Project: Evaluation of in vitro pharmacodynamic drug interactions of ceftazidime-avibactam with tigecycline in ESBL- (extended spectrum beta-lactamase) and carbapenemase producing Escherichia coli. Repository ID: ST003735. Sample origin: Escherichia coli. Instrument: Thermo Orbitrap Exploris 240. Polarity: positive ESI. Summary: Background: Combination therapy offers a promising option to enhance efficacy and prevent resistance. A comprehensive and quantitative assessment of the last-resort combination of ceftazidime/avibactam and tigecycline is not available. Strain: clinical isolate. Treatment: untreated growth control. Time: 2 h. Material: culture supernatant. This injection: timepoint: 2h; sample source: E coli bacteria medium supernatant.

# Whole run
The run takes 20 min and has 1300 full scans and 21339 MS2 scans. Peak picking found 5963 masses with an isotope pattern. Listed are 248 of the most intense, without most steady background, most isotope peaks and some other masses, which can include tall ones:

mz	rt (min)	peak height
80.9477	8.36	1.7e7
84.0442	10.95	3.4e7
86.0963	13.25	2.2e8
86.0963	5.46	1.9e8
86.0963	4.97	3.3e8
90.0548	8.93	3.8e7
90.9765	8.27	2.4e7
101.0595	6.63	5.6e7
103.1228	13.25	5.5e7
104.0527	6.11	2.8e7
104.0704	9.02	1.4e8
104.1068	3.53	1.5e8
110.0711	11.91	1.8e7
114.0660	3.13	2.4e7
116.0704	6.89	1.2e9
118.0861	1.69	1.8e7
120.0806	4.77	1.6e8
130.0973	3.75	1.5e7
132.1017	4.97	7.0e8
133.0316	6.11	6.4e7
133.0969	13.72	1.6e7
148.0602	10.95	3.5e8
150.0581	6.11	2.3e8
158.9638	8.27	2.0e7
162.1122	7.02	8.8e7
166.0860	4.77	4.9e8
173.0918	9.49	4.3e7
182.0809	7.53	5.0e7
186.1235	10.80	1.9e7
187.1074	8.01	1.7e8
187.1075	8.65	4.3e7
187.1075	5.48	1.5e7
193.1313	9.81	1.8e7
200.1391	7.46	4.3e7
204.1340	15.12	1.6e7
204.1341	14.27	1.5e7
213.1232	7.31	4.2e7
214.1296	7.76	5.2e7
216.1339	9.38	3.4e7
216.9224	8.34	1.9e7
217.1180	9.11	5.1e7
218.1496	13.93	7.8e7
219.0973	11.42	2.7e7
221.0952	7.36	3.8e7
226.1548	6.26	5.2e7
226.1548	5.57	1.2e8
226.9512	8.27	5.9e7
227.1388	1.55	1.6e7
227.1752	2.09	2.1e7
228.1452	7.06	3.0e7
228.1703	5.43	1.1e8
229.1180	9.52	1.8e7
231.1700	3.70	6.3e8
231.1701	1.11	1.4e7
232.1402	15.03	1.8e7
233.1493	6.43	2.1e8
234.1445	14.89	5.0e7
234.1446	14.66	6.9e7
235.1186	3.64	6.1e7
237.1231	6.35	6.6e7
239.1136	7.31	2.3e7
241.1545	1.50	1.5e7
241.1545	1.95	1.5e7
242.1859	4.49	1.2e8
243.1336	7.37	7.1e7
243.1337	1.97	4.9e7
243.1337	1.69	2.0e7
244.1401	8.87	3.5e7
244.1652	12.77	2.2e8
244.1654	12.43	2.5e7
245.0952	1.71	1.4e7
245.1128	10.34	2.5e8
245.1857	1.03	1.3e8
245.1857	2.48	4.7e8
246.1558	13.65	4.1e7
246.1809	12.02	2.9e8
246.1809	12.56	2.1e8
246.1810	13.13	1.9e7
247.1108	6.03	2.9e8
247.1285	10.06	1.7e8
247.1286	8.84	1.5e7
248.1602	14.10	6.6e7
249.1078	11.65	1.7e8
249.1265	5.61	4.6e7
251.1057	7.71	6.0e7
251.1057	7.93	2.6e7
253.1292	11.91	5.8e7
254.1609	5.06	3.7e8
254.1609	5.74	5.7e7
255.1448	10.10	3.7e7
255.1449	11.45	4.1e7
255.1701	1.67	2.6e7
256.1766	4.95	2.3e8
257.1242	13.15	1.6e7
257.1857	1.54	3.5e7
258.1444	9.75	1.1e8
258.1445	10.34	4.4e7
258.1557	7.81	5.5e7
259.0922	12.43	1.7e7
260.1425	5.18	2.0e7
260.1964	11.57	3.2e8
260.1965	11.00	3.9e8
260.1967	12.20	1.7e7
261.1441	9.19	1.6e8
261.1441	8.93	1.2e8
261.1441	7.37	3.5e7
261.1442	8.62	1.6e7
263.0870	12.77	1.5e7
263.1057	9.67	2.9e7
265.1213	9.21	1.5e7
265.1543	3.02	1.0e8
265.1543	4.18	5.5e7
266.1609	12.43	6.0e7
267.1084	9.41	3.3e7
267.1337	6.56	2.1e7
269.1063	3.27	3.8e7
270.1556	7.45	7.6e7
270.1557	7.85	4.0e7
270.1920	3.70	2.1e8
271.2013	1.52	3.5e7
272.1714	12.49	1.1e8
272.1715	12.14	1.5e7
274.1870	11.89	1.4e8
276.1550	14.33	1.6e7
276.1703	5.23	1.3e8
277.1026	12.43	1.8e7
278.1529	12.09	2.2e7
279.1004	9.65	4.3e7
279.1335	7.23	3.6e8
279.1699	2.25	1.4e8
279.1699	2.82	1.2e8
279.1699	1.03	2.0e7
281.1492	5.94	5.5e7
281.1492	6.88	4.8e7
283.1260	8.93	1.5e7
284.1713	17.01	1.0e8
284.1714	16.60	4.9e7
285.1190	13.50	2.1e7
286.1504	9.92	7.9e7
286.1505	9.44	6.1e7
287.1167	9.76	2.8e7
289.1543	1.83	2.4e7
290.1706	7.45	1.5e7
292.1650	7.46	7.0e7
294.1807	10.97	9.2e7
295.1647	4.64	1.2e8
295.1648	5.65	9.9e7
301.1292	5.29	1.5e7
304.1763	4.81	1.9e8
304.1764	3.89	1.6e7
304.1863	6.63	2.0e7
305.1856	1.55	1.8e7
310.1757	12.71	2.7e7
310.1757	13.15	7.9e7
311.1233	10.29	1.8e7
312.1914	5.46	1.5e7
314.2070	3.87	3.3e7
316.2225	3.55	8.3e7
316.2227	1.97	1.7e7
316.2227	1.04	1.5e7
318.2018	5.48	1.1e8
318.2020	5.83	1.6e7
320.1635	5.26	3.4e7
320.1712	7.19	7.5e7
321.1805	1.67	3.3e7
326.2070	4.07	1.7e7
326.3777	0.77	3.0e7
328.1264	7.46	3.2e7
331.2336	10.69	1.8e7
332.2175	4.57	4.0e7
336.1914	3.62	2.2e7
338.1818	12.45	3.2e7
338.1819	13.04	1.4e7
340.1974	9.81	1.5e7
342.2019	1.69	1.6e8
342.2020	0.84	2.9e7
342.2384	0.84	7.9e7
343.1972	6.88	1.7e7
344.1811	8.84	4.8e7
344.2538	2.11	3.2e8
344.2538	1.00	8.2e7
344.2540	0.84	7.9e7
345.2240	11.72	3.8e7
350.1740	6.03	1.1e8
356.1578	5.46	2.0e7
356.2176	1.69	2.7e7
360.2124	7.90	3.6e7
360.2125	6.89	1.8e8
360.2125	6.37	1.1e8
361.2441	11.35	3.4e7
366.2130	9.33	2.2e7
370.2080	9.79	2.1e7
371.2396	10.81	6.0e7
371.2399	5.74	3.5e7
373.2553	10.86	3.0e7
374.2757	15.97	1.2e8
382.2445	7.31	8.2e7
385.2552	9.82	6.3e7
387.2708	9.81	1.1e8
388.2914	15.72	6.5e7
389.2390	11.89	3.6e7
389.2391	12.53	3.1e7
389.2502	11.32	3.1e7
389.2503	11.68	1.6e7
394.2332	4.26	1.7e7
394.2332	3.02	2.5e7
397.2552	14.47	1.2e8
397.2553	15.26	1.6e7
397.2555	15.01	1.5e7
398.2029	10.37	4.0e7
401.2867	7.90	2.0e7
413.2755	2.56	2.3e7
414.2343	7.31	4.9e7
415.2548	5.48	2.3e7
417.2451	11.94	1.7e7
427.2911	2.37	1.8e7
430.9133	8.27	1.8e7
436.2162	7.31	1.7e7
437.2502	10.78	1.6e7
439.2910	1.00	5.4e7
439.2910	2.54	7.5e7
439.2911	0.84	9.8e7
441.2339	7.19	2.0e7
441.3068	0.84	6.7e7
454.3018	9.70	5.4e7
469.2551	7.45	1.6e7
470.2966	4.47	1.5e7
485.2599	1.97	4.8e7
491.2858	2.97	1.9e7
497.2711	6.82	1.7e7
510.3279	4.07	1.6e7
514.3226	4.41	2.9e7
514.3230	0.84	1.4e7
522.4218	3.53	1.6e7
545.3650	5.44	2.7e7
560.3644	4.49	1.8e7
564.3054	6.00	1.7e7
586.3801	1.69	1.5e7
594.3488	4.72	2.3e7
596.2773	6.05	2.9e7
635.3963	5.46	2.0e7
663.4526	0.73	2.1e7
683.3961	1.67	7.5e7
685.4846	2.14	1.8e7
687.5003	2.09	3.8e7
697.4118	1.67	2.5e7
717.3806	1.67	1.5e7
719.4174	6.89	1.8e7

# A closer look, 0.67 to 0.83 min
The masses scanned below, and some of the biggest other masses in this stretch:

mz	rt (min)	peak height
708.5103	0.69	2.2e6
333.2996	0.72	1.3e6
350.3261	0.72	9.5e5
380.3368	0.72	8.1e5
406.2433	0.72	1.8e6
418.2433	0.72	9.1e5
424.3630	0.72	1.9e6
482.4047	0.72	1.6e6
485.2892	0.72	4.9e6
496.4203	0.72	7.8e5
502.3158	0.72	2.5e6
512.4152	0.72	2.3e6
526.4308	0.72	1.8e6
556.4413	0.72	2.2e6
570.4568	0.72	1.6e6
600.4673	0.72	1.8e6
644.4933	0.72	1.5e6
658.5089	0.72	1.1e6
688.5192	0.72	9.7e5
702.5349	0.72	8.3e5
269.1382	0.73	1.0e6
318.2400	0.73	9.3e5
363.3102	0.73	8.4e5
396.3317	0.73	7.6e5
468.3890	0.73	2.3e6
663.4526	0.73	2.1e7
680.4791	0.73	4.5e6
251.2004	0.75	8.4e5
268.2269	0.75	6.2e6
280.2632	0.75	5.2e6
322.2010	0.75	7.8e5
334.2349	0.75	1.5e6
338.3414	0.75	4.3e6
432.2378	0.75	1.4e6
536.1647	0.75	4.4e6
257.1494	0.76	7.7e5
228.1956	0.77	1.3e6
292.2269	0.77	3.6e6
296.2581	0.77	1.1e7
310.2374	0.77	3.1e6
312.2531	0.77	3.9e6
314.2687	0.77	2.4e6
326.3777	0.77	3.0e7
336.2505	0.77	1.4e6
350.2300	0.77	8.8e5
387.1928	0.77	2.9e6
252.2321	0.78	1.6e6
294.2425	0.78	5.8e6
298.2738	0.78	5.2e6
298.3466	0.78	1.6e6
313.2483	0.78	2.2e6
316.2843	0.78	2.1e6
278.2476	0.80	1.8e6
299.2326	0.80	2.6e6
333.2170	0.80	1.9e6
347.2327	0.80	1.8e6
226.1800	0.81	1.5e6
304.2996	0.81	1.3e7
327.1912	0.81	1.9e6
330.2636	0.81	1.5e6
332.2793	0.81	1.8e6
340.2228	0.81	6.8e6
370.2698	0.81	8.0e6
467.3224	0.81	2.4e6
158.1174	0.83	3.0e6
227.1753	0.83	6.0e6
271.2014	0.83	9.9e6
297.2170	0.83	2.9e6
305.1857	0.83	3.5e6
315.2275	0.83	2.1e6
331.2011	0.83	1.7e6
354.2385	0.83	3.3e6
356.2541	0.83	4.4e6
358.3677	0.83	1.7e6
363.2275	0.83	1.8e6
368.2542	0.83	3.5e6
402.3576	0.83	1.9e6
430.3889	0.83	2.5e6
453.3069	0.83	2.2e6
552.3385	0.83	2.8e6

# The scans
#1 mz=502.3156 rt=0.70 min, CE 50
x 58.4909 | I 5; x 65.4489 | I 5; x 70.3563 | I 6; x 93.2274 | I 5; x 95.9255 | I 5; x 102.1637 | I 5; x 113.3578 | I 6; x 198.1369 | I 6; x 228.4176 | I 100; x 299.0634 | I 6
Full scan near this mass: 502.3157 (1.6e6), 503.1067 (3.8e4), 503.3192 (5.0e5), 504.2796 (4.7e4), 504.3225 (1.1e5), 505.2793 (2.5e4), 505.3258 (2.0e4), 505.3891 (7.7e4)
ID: Ion formula C29H44NO6+; adduct and structure open. This scan alone may not settle the call. Much of the strong signal is not assigned to this ion.

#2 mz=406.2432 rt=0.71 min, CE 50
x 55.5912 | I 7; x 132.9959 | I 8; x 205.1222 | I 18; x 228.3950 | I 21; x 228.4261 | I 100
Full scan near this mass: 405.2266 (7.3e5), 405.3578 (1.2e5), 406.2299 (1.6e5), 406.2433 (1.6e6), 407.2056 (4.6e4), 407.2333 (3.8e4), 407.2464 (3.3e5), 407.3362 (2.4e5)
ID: Ion formula probably C19H36NO8+. This scan alone may not settle the call. Much of the strong signal is not assigned to this ion.

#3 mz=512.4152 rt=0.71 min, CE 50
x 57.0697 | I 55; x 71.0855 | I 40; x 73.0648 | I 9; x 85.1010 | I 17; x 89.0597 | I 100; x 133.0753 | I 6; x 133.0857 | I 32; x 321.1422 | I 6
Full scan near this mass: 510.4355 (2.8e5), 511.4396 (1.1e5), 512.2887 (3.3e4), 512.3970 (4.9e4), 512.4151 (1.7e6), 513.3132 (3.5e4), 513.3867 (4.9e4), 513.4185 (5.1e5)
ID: [M+NH4]+ of C26H54O8; a weak lead is Dodecylheptaglycol, CCCCCCCCCCCCOCCOCCOCCOCCOCCOCCOCCO or something close to it. (p = 0.52) Class: Organooxygen compounds.

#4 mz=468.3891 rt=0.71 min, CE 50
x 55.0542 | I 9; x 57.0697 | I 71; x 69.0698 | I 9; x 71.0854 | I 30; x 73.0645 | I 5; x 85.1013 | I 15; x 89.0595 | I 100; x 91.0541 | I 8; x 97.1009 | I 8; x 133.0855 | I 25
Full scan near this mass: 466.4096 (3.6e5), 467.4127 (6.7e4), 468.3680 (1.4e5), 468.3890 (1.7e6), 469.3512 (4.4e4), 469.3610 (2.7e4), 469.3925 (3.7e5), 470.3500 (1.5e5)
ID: [M+NH4]+ of C24H50O7; a weak lead is Hexaethylene glycol monododecyl ether, CCCCCCCCCCCCOCCOCCOCCOCCOCCOCCO or something close to it. (p = 0.54) Class: Organooxygen compounds.

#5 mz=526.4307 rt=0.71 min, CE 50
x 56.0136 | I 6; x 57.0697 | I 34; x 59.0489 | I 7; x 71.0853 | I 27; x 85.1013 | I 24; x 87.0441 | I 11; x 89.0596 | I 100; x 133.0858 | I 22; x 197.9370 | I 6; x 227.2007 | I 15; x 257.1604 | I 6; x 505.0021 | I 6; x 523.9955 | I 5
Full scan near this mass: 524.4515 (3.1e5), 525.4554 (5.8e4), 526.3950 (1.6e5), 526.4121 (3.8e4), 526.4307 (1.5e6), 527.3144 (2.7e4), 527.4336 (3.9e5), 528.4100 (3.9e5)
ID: Fragment formulas: 227.2007 C14H27O2+, 85.1013 C6H13+, 71.0853 C5H11+, 57.0697 C4H9+. [M+NH4]+ of C27H56O8; a weak lead is CCCCCCCCCCCCCOCCOCCOCCOCCOCCOCCOCCO or something close to it. (p = 0.66) Class: Organooxygen compounds.

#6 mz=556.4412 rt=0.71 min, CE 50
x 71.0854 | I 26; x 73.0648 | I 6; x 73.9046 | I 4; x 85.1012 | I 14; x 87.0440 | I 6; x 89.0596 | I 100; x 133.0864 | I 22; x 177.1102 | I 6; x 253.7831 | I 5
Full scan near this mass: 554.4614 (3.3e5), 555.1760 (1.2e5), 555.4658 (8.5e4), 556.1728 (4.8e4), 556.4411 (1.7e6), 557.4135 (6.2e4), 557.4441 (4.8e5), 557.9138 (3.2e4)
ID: Fragment formulas: 133.0864 C6H13O3+, 89.0596 C4H9O2+, 87.0440 C4H7O2+, 85.1012 C6H13+, 73.0648 C4H9O+, 71.0854 C5H11+. Likely Octaethylene glycol monododecyl ether, CCCCCCCCCCCCOCCOCCOCCOCCOCCOCCOCCOCCO or a close isomer (C28H58O9, [M+NH4]+). (p = 0.73) Class: Organooxygen compounds.

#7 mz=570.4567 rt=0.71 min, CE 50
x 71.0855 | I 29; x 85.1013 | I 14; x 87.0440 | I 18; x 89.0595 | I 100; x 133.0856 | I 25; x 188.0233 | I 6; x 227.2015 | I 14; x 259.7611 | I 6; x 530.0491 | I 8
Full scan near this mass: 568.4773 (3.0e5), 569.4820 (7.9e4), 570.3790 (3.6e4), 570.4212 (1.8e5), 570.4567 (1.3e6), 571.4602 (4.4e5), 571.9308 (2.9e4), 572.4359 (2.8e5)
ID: Peaks explained: 133.0856 C6H13O3+, 89.0595 C4H9O2+, 87.0440 C4H7O2+, 85.1013 C6H13+, 71.0855 C5H11+. [M+NH4]+ of C29H60O9; a weak lead is CCCCCCCCCCCCCOCCOCCOCCOCCOCCOCCOCCOCCO or something close to it. (p = 0.51) Class: Organooxygen compounds.

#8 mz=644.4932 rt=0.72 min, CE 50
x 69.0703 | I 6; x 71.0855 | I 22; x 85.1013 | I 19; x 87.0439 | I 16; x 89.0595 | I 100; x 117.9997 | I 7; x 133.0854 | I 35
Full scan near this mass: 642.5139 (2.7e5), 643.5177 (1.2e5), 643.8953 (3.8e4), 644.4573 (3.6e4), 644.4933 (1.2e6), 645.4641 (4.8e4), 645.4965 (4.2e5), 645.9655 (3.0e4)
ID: [M+NH4]+ of C32H66O11; a weak lead is CCCCCCCCCCCCOCCOCCOCCOCCOCCOCCOCCOCCOCCOCCO or something close to it. (p = 0.51) Class: Organooxygen compounds.

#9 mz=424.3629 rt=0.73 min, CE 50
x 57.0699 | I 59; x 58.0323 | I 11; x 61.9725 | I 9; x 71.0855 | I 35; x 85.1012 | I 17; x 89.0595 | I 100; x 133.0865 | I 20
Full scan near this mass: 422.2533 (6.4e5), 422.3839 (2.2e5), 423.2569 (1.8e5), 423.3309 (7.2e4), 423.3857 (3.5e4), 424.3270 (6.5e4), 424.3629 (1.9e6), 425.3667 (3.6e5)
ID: Assigned product ions: 71.0855 C5H11+, 57.0699 C4H9+. [M+NH4]+ of C22H46O6; a weak lead is Laureth-5, CCCCCCCCCCCCOCCOCCOCCOCCOCCO or something close to it. (p = 0.66) Class: Organooxygen compounds.

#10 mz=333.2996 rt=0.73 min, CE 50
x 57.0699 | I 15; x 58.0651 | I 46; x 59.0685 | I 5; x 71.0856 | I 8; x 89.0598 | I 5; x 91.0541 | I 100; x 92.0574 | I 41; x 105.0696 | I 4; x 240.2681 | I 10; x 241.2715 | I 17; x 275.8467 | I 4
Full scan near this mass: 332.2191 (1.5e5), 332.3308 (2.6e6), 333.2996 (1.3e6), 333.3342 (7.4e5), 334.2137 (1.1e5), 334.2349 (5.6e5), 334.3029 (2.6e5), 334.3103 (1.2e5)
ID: [M+H]+ of C19H40O4; a weak lead is 2-[2-(2-tridecoxyethoxy)ethoxy]ethanol, CCCCCCCCCCCCCOCCOCCOCCO or something close to it. (p = 0.52)

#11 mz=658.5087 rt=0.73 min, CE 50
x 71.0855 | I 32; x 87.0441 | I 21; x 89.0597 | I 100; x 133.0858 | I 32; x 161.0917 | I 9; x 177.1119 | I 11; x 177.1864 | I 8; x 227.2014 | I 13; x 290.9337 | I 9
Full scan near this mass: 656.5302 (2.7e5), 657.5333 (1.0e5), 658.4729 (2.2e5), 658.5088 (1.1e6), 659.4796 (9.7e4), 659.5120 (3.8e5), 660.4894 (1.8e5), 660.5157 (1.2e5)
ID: [M+NH4]+ of C33H68O11; a weak lead is C13-Alcohol-10-ethoxylate, CCCCCCCCCCCCCOCCOCCOCCOCCOCCOCCOCCOCCOCCOCCO or something close to it. (p = 0.50) Class: Organooxygen compounds.

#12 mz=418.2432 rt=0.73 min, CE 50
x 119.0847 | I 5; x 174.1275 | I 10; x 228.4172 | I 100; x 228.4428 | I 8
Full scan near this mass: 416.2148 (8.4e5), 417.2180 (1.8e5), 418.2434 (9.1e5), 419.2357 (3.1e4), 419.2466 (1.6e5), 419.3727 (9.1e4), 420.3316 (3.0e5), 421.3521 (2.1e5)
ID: Ion formula probably C20H36NO8+. This scan alone may not settle the call. Much of the strong signal is not assigned to this ion.

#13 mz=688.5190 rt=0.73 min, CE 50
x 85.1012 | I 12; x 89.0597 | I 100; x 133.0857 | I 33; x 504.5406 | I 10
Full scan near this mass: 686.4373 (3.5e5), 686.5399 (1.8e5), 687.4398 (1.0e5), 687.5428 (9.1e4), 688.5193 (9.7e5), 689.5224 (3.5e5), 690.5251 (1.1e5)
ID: [M+NH4]+ of C34H70O12; a weak lead is CCCCCCCCCCCCOCCOCCOCCOCCOCCOCCOCCOCCOCCOCCOCCO or something close to it. (p = 0.59) Class: Organooxygen compounds.

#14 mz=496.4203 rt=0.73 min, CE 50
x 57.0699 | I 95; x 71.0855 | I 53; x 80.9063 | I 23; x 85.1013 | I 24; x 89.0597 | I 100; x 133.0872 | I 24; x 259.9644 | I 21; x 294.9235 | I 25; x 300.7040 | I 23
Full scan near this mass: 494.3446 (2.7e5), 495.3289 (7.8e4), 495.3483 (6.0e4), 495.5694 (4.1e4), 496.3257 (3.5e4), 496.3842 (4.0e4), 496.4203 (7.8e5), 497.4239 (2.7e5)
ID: Peaks explained: 71.0855 C5H11+, 57.0699 C4H9+. [M+NH4]+ of C26H54O7; a weak lead is 3,6,9,12,15,18-Hexaoxadotriacontan-1-ol, CCCCCCCCCCCCCCOCCOCCOCCOCCOCCOCCO or something close to it. (p = 0.54) Class: Organooxygen compounds.

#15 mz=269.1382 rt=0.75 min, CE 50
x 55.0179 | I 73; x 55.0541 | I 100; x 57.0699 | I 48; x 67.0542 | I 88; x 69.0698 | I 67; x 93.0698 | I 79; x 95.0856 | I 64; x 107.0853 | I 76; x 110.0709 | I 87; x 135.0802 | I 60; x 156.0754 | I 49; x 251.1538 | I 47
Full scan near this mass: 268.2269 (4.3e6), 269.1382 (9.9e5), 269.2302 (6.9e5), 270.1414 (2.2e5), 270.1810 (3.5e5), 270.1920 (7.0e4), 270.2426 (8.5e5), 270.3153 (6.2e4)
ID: Neutral losses: C6H10O5 to 107.0853. Ion formula probably C14H21O5+. (p = 0.53)

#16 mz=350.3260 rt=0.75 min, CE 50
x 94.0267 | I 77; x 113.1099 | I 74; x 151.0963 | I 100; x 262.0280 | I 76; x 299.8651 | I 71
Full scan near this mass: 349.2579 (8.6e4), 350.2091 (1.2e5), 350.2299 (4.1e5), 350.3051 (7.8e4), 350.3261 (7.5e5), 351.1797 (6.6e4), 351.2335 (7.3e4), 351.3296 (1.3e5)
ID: Ion formula probably C19H44NO4+. This scan alone may not settle the call.

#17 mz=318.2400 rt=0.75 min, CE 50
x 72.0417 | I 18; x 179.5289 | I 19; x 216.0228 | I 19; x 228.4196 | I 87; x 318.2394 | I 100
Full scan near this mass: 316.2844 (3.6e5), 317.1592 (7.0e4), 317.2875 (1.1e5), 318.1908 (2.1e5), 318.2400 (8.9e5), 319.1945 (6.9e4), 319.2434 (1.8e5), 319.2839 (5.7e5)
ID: Ion formula C18H33NNaO2+; adduct and structure open. This ion alone may not settle the call. Much of the strong signal is not assigned to this ion.

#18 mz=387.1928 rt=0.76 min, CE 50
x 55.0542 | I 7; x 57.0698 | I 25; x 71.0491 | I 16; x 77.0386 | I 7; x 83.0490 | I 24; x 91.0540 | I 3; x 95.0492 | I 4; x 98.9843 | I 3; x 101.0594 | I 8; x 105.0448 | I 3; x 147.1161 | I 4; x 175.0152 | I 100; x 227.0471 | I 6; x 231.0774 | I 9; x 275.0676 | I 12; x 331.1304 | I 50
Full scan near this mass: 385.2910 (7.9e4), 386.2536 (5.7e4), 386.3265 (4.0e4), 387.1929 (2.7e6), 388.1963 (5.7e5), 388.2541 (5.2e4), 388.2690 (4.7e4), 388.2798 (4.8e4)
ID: Neutral losses: C4H8 to 331.1304. Ion formula probably C21H27N2O5+.

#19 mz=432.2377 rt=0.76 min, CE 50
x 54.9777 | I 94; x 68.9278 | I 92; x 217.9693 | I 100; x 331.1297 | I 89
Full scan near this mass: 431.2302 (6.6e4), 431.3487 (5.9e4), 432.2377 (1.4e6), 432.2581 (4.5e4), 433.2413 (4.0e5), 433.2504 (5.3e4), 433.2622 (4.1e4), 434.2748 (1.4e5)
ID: Ion formula probably C24H34NO6+. This scan alone may not settle the call. Much of the strong signal is not assigned to this ion.

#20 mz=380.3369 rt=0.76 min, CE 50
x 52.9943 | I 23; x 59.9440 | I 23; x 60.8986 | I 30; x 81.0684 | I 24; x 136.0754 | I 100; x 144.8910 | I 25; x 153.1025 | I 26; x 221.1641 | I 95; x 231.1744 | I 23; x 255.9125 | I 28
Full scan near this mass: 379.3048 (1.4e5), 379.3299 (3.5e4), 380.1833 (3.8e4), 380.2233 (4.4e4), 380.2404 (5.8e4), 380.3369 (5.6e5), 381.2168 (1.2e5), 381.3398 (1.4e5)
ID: Ion formula C20H46NO5+; adduct and structure open. This scan alone may not settle the call.

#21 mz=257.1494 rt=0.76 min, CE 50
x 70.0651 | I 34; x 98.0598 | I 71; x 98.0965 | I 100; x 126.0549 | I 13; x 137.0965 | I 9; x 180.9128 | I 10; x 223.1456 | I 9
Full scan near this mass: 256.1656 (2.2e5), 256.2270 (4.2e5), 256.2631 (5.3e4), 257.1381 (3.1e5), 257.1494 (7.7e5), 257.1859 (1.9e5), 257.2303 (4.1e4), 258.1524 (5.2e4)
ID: Likely formula C12H20N2O4 ([M+H]+, ion C12H21N2O4+). (p = 0.75). Class: Carboxylic acids and derivatives.
Chance of each structure for C12H20N2O4 [M+H]+:
CCC(C)C(NC(=O)CN1CCCC1=O)C(=O)O: 0.10
CC(C)CC(NC(=O)C1CCCN1C=O)C(=O)O (in silico): 0.06
CCC(C)C(NC(=O)C1CCCN1C=O)C(=O)O (in silico): 0.05
CC(C)CC(NC(=O)CN1CCCC1=O)C(=O)O: 0.03
none of these: 0.76

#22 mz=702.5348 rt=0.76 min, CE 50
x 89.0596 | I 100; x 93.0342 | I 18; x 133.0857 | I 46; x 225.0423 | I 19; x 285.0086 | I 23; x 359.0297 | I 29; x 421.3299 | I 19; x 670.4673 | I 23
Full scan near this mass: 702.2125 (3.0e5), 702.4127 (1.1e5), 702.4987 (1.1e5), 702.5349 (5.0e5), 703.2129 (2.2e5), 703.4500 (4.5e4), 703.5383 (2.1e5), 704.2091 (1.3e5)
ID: Reads as siloxane background ion. This scan alone may not settle the call. (p = 0.93) The spectrum may be mixed.

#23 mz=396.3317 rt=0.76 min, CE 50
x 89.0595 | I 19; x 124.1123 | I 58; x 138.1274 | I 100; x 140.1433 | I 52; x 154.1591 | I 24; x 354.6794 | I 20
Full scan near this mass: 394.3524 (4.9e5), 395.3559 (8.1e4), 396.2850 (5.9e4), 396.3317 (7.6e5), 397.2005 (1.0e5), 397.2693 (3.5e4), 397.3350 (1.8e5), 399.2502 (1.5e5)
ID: Ion formula probably C20H46NO6+. This scan alone may not settle the call. (p = 0.78)

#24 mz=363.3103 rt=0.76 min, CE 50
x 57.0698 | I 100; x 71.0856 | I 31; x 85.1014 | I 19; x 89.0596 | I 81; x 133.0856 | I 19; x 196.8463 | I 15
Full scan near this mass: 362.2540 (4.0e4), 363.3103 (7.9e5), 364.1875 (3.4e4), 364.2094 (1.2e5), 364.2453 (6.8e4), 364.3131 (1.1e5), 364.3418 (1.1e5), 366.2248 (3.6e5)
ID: Fragment formulas: 85.1014 C6H13+, 71.0856 C5H11+, 57.0698 C4H9+. Likely 3,6,9,12-Tetraoxatetracosan-1-ol, CCCCCCCCCCCCOCCOCCOCCOCCO or a close isomer (C20H42O5, [M+H]+). (p = 0.89) Class: Organooxygen compounds.

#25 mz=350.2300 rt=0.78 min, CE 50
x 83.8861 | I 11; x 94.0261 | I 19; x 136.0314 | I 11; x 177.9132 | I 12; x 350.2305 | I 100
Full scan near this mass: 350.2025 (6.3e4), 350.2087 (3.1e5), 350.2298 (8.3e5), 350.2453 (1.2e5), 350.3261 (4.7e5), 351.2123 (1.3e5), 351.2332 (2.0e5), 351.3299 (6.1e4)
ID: Ion formula C18H33NNaO4+; adduct and structure open. This ion alone may not settle the call. The spectrum may be mixed.

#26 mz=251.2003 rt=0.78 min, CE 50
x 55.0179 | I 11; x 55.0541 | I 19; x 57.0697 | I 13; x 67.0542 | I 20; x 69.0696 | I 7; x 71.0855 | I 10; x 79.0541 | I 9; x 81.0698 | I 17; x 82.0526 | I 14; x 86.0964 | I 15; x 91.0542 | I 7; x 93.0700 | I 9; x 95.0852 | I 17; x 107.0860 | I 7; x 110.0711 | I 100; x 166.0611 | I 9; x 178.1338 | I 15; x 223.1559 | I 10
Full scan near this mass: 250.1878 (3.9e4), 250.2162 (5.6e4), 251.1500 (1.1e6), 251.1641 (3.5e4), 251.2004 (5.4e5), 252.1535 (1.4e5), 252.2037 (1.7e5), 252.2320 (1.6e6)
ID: Small ions: 95.0852 C7H11+, 86.0964 C5H12N+, 81.0698 C6H9+, 67.0542 C5H7+, 55.0541 C4H7+. Possible markers: 86.0964 (leucine or isoleucine immonium). The spectrum may be mixed.

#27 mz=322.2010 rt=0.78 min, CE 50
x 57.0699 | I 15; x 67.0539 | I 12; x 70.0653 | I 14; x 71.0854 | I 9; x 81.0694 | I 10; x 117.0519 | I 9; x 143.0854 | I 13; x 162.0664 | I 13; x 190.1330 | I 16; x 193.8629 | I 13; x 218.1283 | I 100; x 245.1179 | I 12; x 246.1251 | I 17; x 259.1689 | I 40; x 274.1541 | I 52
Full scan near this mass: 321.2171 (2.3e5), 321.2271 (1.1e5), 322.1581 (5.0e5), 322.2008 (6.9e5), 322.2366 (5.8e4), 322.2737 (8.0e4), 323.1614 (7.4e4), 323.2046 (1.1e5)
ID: Ion formula C18H28NO4+; adduct and structure open. This scan alone may not settle the call. The spectrum may be mixed.

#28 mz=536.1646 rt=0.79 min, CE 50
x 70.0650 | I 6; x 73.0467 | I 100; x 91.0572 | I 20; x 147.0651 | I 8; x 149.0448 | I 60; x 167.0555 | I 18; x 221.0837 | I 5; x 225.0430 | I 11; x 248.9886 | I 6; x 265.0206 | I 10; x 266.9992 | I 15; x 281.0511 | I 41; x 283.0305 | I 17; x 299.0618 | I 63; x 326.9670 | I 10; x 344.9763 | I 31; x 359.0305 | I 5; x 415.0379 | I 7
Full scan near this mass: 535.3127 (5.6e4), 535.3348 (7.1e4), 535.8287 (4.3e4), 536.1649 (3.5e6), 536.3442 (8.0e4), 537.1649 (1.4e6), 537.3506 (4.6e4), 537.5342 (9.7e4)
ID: Small ions: 149.0448 C5H9O5+, 147.0651 C6H11O4+, 70.0650 C4H8N+.

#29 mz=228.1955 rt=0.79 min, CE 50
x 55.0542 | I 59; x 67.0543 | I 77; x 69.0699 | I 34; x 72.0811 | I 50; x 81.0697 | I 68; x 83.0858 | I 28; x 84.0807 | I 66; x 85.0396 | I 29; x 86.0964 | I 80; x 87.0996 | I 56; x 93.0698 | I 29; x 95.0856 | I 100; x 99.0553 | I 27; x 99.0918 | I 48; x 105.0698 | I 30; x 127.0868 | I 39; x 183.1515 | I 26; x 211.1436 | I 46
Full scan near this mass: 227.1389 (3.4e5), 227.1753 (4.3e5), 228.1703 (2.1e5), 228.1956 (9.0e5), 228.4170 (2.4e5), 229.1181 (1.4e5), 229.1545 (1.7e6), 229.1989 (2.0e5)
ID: Likely formula C13H25NO2 ([M+H]+, ion C13H26NO2+). (p = 0.86).
Chance of each structure for C13H25NO2 [M+H]+:
13-aminotridec-8-enoic acid, NCCCCC=CCCCCCCC(=O)O: 0.28
2-aminotridec-12-enoic acid, C=CCCCCCCCCCC(N)C(=O)O: 0.04
12-oxotridecanamide, CC(=O)CCCCCCCCCCC(N)=O: 0.03
none of these: 0.65

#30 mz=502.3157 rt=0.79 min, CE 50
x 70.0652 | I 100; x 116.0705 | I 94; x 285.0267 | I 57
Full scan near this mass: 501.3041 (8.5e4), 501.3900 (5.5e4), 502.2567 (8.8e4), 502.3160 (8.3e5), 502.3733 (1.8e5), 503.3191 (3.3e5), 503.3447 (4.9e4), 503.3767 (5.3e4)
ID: Ion formula probably C29H44NO6+. (p = 0.70)

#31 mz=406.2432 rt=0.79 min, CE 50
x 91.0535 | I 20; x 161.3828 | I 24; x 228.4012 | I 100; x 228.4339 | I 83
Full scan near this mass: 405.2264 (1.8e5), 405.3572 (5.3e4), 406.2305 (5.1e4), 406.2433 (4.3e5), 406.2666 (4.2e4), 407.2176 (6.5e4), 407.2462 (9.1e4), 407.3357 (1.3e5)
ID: Ion formula probably C19H36NO8+. This scan alone may not settle the call. Much of the strong signal is not assigned to this ion.

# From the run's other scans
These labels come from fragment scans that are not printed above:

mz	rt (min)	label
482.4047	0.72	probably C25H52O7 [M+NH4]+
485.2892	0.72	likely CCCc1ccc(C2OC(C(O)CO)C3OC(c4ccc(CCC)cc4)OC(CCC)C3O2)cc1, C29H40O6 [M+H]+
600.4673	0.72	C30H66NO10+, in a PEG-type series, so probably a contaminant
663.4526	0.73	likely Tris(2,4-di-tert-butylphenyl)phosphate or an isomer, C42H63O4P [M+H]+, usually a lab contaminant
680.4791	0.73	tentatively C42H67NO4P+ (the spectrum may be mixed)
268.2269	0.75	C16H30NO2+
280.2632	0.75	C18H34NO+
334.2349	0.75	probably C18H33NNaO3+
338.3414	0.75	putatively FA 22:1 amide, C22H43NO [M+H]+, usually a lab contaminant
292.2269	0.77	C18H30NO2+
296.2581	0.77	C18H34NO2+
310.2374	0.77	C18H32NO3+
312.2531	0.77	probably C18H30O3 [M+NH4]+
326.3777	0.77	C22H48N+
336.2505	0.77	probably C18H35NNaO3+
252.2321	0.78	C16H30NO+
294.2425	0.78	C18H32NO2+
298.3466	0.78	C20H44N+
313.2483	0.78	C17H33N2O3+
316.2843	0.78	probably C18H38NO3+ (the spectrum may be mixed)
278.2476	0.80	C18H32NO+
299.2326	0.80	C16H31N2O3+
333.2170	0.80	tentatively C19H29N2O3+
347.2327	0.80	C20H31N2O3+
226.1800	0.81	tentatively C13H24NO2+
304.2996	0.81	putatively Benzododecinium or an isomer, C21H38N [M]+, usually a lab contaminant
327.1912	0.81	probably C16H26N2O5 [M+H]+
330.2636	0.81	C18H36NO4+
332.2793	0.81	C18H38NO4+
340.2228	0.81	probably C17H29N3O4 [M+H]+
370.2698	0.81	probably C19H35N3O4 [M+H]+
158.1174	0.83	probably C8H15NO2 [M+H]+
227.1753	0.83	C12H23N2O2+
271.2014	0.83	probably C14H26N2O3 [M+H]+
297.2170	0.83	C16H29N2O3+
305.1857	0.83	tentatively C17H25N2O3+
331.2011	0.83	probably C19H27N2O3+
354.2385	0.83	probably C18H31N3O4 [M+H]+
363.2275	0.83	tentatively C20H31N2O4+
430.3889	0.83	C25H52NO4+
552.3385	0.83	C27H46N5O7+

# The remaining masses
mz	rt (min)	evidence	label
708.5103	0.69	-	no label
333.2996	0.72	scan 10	tentatively 2-[2-(2-tridecoxyethoxy)ethoxy]ethanol or an isomer, C19H40O4 [M+H]+, usually a lab contaminant
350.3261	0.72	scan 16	tentatively C19H44NO4+
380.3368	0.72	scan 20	probably C20H46NO5+
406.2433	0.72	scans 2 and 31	tentatively C19H36NO8+ (the spectrum may be mixed)
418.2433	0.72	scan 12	tentatively C20H36NO8+ (the spectrum may be mixed)
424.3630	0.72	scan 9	tentatively Laureth-5 or an isomer, C22H46O6 [M+NH4]+, usually a lab contaminant
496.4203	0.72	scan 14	tentatively 3,6,9,12,15,18-Hexaoxadotriacontan-1-ol or an isomer, C26H54O7 [M+NH4]+, usually a lab contaminant
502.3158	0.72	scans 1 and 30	probably C29H44NO6+ (the spectrum may be mixed)
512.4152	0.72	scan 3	tentatively Dodecylheptaglycol or an isomer, C26H54O8 [M+NH4]+, usually a lab contaminant
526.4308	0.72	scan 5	tentatively CCCCCCCCCCCCCOCCOCCOCCOCCOCCOCCOCCO or an isomer, C27H56O8 [M+NH4]+, usually a lab contaminant
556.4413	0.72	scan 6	likely Octaethylene glycol monododecyl ether or an isomer, C28H58O9 [M+NH4]+, usually a lab contaminant
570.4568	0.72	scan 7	tentatively CCCCCCCCCCCCCOCCOCCOCCOCCOCCOCCOCCOCCO or an isomer, C29H60O9 [M+NH4]+, usually a lab contaminant
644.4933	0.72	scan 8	tentatively CCCCCCCCCCCCOCCOCCOCCOCCOCCOCCOCCOCCOCCOCCO or an isomer, C32H66O11 [M+NH4]+, usually a lab contaminant
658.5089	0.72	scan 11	tentatively C13-Alcohol-10-ethoxylate or an isomer, C33H68O11 [M+NH4]+, usually a lab contaminant
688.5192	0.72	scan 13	tentatively CCCCCCCCCCCCOCCOCCOCCOCCOCCOCCOCCOCCOCCOCCOCCO or an isomer, C34H70O12 [M+NH4]+, usually a lab contaminant
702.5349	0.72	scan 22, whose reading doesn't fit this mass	no label
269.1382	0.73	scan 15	tentatively C14H21O5+
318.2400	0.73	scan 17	probably C18H33NNaO2+ (the spectrum may be mixed)
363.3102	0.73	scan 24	likely 3,6,9,12-Tetraoxatetracosan-1-ol or an isomer, C20H42O5 [M+H]+, usually a lab contaminant
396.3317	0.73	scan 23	tentatively C20H46NO6+
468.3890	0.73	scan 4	tentatively Hexaethylene glycol monododecyl ether or an isomer, C24H50O7 [M+NH4]+, usually a lab contaminant
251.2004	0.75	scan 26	no label
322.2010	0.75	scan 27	probably C18H28NO4+ (the spectrum may be mixed)
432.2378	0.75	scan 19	tentatively C24H34NO6+ (the spectrum may be mixed)
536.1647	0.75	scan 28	no label
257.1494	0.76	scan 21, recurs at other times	probably C12H20N2O4 [M+H]+ (perhaps background, or a peak's tail)
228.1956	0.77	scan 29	probably C13H25NO2 [M+H]+
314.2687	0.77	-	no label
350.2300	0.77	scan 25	probably C18H33NNaO4+ (the spectrum may be mixed)
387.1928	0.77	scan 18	tentatively C21H27N2O5+
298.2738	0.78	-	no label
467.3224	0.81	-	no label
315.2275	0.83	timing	probably [2M+H]+ of the molecule that gives 158.1174 (C8H15NO2)
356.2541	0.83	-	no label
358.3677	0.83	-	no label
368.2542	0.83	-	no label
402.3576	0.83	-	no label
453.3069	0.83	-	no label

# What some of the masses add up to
- At 0.83 min, 2 masses probably come from one molecule, C8H15NO2: 158.1174 [M+H]+ and 315.2275 [2M+H]+.